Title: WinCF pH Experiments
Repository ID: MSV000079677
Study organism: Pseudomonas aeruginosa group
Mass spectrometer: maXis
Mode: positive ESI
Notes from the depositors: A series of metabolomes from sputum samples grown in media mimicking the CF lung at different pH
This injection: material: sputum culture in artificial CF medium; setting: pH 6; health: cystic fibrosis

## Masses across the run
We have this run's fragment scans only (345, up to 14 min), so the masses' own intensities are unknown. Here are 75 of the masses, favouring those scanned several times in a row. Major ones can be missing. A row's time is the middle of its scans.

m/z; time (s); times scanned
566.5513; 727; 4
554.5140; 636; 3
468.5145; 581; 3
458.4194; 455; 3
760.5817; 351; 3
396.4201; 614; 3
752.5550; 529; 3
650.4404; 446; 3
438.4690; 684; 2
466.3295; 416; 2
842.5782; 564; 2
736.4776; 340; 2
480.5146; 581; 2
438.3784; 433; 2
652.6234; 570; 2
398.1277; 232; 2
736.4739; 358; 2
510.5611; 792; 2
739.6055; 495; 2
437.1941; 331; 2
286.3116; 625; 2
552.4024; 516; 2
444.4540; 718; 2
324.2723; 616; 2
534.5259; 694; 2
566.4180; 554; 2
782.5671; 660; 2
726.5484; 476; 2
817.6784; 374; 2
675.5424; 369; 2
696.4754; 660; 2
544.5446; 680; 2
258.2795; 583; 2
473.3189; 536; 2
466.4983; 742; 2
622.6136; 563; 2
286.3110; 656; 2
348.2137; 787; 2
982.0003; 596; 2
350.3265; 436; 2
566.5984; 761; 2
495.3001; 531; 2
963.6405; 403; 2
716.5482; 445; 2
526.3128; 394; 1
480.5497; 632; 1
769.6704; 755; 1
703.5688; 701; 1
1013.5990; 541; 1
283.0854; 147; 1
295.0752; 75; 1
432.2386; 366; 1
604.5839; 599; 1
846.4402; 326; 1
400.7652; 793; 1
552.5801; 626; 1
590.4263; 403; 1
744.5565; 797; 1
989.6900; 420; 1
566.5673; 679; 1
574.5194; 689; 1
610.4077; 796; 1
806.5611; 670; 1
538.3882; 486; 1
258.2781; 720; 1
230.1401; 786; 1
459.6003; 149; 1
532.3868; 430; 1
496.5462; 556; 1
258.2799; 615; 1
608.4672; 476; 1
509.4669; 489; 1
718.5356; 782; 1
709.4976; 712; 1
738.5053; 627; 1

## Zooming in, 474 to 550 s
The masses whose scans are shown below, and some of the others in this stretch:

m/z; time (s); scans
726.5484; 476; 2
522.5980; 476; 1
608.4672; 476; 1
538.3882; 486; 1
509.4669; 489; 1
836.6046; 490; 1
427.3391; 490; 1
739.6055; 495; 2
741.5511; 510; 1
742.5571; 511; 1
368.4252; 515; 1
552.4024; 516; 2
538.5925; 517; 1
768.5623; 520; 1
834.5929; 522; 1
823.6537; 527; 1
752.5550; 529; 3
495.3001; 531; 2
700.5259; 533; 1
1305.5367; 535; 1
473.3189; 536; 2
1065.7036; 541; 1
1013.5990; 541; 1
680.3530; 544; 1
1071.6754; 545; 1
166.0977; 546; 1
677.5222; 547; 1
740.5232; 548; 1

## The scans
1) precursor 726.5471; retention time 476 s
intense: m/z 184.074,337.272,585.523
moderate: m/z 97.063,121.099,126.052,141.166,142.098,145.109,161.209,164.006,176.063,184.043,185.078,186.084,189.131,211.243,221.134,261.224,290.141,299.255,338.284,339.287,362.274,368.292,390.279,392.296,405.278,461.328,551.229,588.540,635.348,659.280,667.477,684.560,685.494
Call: Ion formula probably C41H77NO7P+. A better scan would help confirm this. Confidence 0.75.
Peaks:
184.074: C5H15NO4P+
337.272: C21H37O3+
338.284: C24H36N+
368.292: C18H43NO4P+
392.296: C27H38NO+
585.523: C39H69O3+ (C2H8NO4P lost)

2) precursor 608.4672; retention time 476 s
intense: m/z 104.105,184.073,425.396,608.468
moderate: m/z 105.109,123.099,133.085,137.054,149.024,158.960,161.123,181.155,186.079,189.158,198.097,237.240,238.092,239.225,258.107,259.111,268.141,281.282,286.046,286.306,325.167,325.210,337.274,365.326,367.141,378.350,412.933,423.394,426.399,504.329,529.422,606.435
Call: C32H67NO7P+; most likely C32H66NO7P as [M+H]+. No structure assigned.

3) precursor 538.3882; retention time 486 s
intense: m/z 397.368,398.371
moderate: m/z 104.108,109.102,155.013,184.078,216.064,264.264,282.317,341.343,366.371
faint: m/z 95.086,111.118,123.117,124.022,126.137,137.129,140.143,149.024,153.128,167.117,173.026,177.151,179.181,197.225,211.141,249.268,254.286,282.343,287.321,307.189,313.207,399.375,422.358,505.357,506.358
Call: Composition C27H57NO7P+; not identified further. Confidence 0.99. Likely class: Glycerophospholipids.
Peaks:
109.102: C8H13+
123.117: C9H15+
149.024: C8H5O3+
153.128: C10H17O+
282.317: C19H40N+
341.343: C22H45O2+ (C5H12NO5P lost)
366.371: C24H48NO+ (C3H9O6P lost)
397.368: C25H49O3+ (C2H8NO4P lost)

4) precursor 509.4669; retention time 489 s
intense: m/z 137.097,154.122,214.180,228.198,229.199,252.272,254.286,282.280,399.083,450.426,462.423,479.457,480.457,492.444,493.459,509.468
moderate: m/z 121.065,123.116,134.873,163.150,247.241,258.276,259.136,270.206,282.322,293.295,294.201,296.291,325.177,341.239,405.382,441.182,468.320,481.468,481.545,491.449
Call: Losses from the precursor: CH2O to 479.457. Small ions: 123.116 C9H15+. No confident formula. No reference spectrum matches.

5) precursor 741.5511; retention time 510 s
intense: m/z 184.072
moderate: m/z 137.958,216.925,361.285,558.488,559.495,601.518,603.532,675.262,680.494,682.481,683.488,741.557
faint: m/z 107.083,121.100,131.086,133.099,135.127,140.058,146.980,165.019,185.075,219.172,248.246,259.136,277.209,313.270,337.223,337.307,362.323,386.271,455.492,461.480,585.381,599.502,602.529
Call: A weak lead: SM 36:4;O3, C41H77N2O7P, [M+H]+. A better scan would help confirm this. Confidence 0.67.
Peaks:
121.100: C9H13+
137.958: CHNO5P+
165.019: C8H5O4+
184.072: C5H15NO4P+
461.480: C31H61N2+
558.488: C36H64NO3+ (C5H14NO4P lost)
602.529: C35H73NO4P+ (C6H5NO3 lost)
682.481: C38H69NO7P+ (C3H9N lost)
741.557: C41H78N2O7P+ precursor

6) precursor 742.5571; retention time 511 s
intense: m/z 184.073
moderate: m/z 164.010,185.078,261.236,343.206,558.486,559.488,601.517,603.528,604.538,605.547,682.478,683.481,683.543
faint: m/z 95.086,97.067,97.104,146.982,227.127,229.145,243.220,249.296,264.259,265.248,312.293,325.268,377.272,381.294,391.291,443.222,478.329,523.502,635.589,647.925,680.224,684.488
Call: A weak lead: SM 36:4;O3, C41H77N2O7P, [M+H]+. The selected precursor is its M+1 isotope peak. Confidence 0.63.

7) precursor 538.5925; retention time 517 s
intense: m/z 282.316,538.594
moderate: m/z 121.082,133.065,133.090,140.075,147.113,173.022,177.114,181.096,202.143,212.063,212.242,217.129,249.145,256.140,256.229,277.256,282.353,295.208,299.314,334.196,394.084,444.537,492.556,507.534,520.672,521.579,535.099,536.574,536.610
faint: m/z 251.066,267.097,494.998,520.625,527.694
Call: Ion formula probably C36H76NO+.

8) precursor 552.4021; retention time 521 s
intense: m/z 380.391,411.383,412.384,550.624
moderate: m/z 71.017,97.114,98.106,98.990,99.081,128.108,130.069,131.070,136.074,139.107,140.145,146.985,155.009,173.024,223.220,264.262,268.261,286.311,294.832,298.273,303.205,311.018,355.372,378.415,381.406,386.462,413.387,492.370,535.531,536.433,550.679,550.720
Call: A weak lead: PE O-23:0, C28H58NO7P, [M+H]+.

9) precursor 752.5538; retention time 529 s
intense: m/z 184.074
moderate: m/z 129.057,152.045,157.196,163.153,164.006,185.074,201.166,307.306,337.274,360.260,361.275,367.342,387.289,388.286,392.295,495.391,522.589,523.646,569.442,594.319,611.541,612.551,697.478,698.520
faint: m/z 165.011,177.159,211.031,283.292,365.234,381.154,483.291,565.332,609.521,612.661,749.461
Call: Ion formula probably C43H79NO7P+. A better scan would help confirm this. Confidence 0.77.
Peaks:
157.196: C11H25+
184.074: C5H15NO4P+
337.274: C21H37O3+
387.289: C25H39O3+
388.286: C24H38NO3+
392.295: C27H38NO+
611.541: C41H71O3+ (C2H8NO4P lost)
612.551: C37H75NO3P+ (C6H4O4 lost)

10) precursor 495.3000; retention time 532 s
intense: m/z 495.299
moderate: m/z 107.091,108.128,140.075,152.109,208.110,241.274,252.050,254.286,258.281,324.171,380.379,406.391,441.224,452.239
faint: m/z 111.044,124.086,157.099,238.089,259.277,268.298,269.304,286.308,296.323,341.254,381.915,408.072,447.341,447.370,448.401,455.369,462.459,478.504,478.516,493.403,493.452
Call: Composition C29H45NaO3P+; not identified further. Another ion of the same compound would help confirm this.

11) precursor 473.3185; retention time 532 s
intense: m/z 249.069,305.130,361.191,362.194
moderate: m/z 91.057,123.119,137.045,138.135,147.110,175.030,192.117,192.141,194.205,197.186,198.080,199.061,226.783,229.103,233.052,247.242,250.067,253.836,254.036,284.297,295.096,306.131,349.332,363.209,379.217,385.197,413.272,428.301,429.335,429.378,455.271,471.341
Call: C29H46O3P+; most likely C29H45O3P as [M+H]+. No structure assigned. A better scan would help confirm this. Confidence 0.85.
Possible structures for C29H45O3P [M+H]+ (probability):
CC(C)(C)c1ccc(OP(C)(=O)Oc2ccc(C(C)(C)C)cc2C(C)(C)C)c(C(C)(C)C)c1, p=20%
bis(2,4-ditert-butylphenyl) methyl phosphite, COP(Oc1ccc(C(C)(C)C)cc1C(C)(C)C)Oc1ccc(C(C)(C)C)cc1C(C)(C)C, p=11%
Cc1cc(C(C)(C)C)c(OP(O)Oc2ccc(C(C)(C)C)cc2C(C)(C)C)c(C(C)(C)C)c1, p=9%
not listed, p=60%
Peaks:
247.242: C18H31+
305.130: C17H22O3P+ (C12H24 lost)
361.191: C21H30O3P+ (C8H16 lost)
363.209: C21H32O3P+ (C8H14 lost)

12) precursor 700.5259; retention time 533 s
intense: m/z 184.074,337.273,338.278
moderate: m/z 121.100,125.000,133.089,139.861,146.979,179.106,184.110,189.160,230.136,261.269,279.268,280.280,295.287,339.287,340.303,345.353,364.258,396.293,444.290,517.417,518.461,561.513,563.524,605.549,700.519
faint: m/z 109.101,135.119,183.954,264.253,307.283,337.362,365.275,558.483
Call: Ion formula probably C39H75NO7P+.
Peaks:
109.101: C8H13+
121.100: C9H13+
125.000: C2H6O4P+
179.106: C11H15O2+
184.074: C5H15NO4P+
184.110: C6H19NO3P+
279.268: C19H35O+
337.273: C21H37O3+
339.287: C21H39O3+
345.353: C25H45+
444.290: C23H43NO5P+
605.549: C39H73O4+ (H2NO3P lost)
700.519: C39H75NO7P+ precursor

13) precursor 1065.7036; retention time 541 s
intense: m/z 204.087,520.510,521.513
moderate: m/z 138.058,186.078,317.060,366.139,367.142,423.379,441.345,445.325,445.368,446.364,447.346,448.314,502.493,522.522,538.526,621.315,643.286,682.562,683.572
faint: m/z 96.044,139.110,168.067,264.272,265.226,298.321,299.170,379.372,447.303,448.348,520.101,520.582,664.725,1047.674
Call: C54H101N2O18+; most likely C54H100N2O18 as [M+H]+. No structure assigned. Confidence 0.83. Likely class: Sphingolipids.
Possible structures for C54H100N2O18 [M+H]+ (probability):
GA2 d18:1/16:0, CCCCCCCCCCCCCC=CC(O)C(COC1OC(CO)C(OC2OC(CO)C(OC3OC(CO)C(O)C(O)C3NC(C)=O)C(O)C2O)C(O)C1O)NC(=O)CCCCCCCCCCCCCCC, p=15%
CCCCCCCCCCCCCC=CC(O)C(COC1OC(CO)C(OC2OC(CO)C(O)C(OC3OC(CO)C(O)C(O)C3NC(C)=O)C2O)C(O)C1O)NC(=O)CCCCCCCCCCCCCCC, p=14%
GA2 d18:0/16:1, CCCCCCCCCC=CCCCCC(=O)NC(COC1OC(CO)C(OC2OC(CO)C(OC3OC(CO)C(O)C(O)C3NC(C)=O)C(O)C2O)C(O)C1O)C(O)CCCCCCCCCCCCCCC, p=12%
GA2 d20:1/14:0, CCCCCCCCCCCCCCCC=CC(O)C(COC1OC(CO)C(OC2OC(CO)C(OC3OC(CO)C(O)C(O)C3NC(C)=O)C(O)C2O)C(O)C1O)NC(=O)CCCCCCCCCCCCC, p=7%
not listed, p=52%
Peaks:
96.044: C5H6NO+
186.078: C11H10N2O+•
204.087: C8H14NO5+
265.226: C16H29N2O+
299.170: C12H27O8+
366.139: C14H24NO10+
367.142: C24H19N2O2+
445.325: C23H45N2O6+
445.368: C29H49O3+
446.364: C28H48NO3+
447.346: C28H47O4+
621.315: C29H49O14+
682.562: C40H76NO7+

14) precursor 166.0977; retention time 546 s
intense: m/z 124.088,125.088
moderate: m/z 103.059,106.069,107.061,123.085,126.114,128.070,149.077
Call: Ion formula probably C8H12N3O+. The call may need more than this one scan.

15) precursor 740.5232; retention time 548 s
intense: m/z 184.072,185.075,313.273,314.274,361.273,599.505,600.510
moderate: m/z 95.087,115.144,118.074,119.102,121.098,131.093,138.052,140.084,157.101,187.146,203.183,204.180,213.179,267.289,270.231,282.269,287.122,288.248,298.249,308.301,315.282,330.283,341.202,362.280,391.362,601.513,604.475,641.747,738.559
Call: Composition C41H75NO8P+; not identified further. Confidence 0.99. Likely class: Glycerophospholipids.
Peaks:
157.101: C12H13+
184.072: C5H15NO4P+
313.273: C19H37O3+
361.273: C23H37O3+
362.280: C19H41NO3P+
599.505: C39H67O4+ (C2H8NO4P lost)

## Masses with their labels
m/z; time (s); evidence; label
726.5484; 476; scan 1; tentatively C41H77NO7P+
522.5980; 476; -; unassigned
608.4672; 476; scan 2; probably C32H66NO7P [M+H]+
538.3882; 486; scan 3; C27H57NO7P+
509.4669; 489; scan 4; unassigned
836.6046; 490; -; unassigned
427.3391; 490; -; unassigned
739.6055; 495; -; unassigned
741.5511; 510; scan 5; tentatively SM 36:4;O3, C41H77N2O7P [M+H]+
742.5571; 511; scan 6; perhaps an isotope peak of C41H78N2O7P+
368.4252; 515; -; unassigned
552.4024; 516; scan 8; tentatively PE O-23:0, C28H58NO7P [M+H]+
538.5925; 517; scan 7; tentatively C36H76NO+
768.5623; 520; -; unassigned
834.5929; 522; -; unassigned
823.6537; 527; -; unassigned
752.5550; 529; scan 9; tentatively C43H79NO7P+
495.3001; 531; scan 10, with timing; probably [M+Na]+ of the molecule that gives 473.3189 (C29H45O3P)
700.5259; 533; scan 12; tentatively C39H75NO7P+
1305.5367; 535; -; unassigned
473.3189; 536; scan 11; probably C29H45O3P [M+H]+
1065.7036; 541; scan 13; probably C54H100N2O18 [M+H]+
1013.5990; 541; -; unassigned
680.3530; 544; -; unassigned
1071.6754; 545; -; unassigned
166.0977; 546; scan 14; tentatively C8H12N3O+
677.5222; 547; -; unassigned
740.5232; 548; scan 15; C41H75NO8P+

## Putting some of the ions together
- At 536 s, 2 masses probably come from one molecule, C29H45O3P: 473.3189 [M+H]+ and 495.3001 [M+Na]+.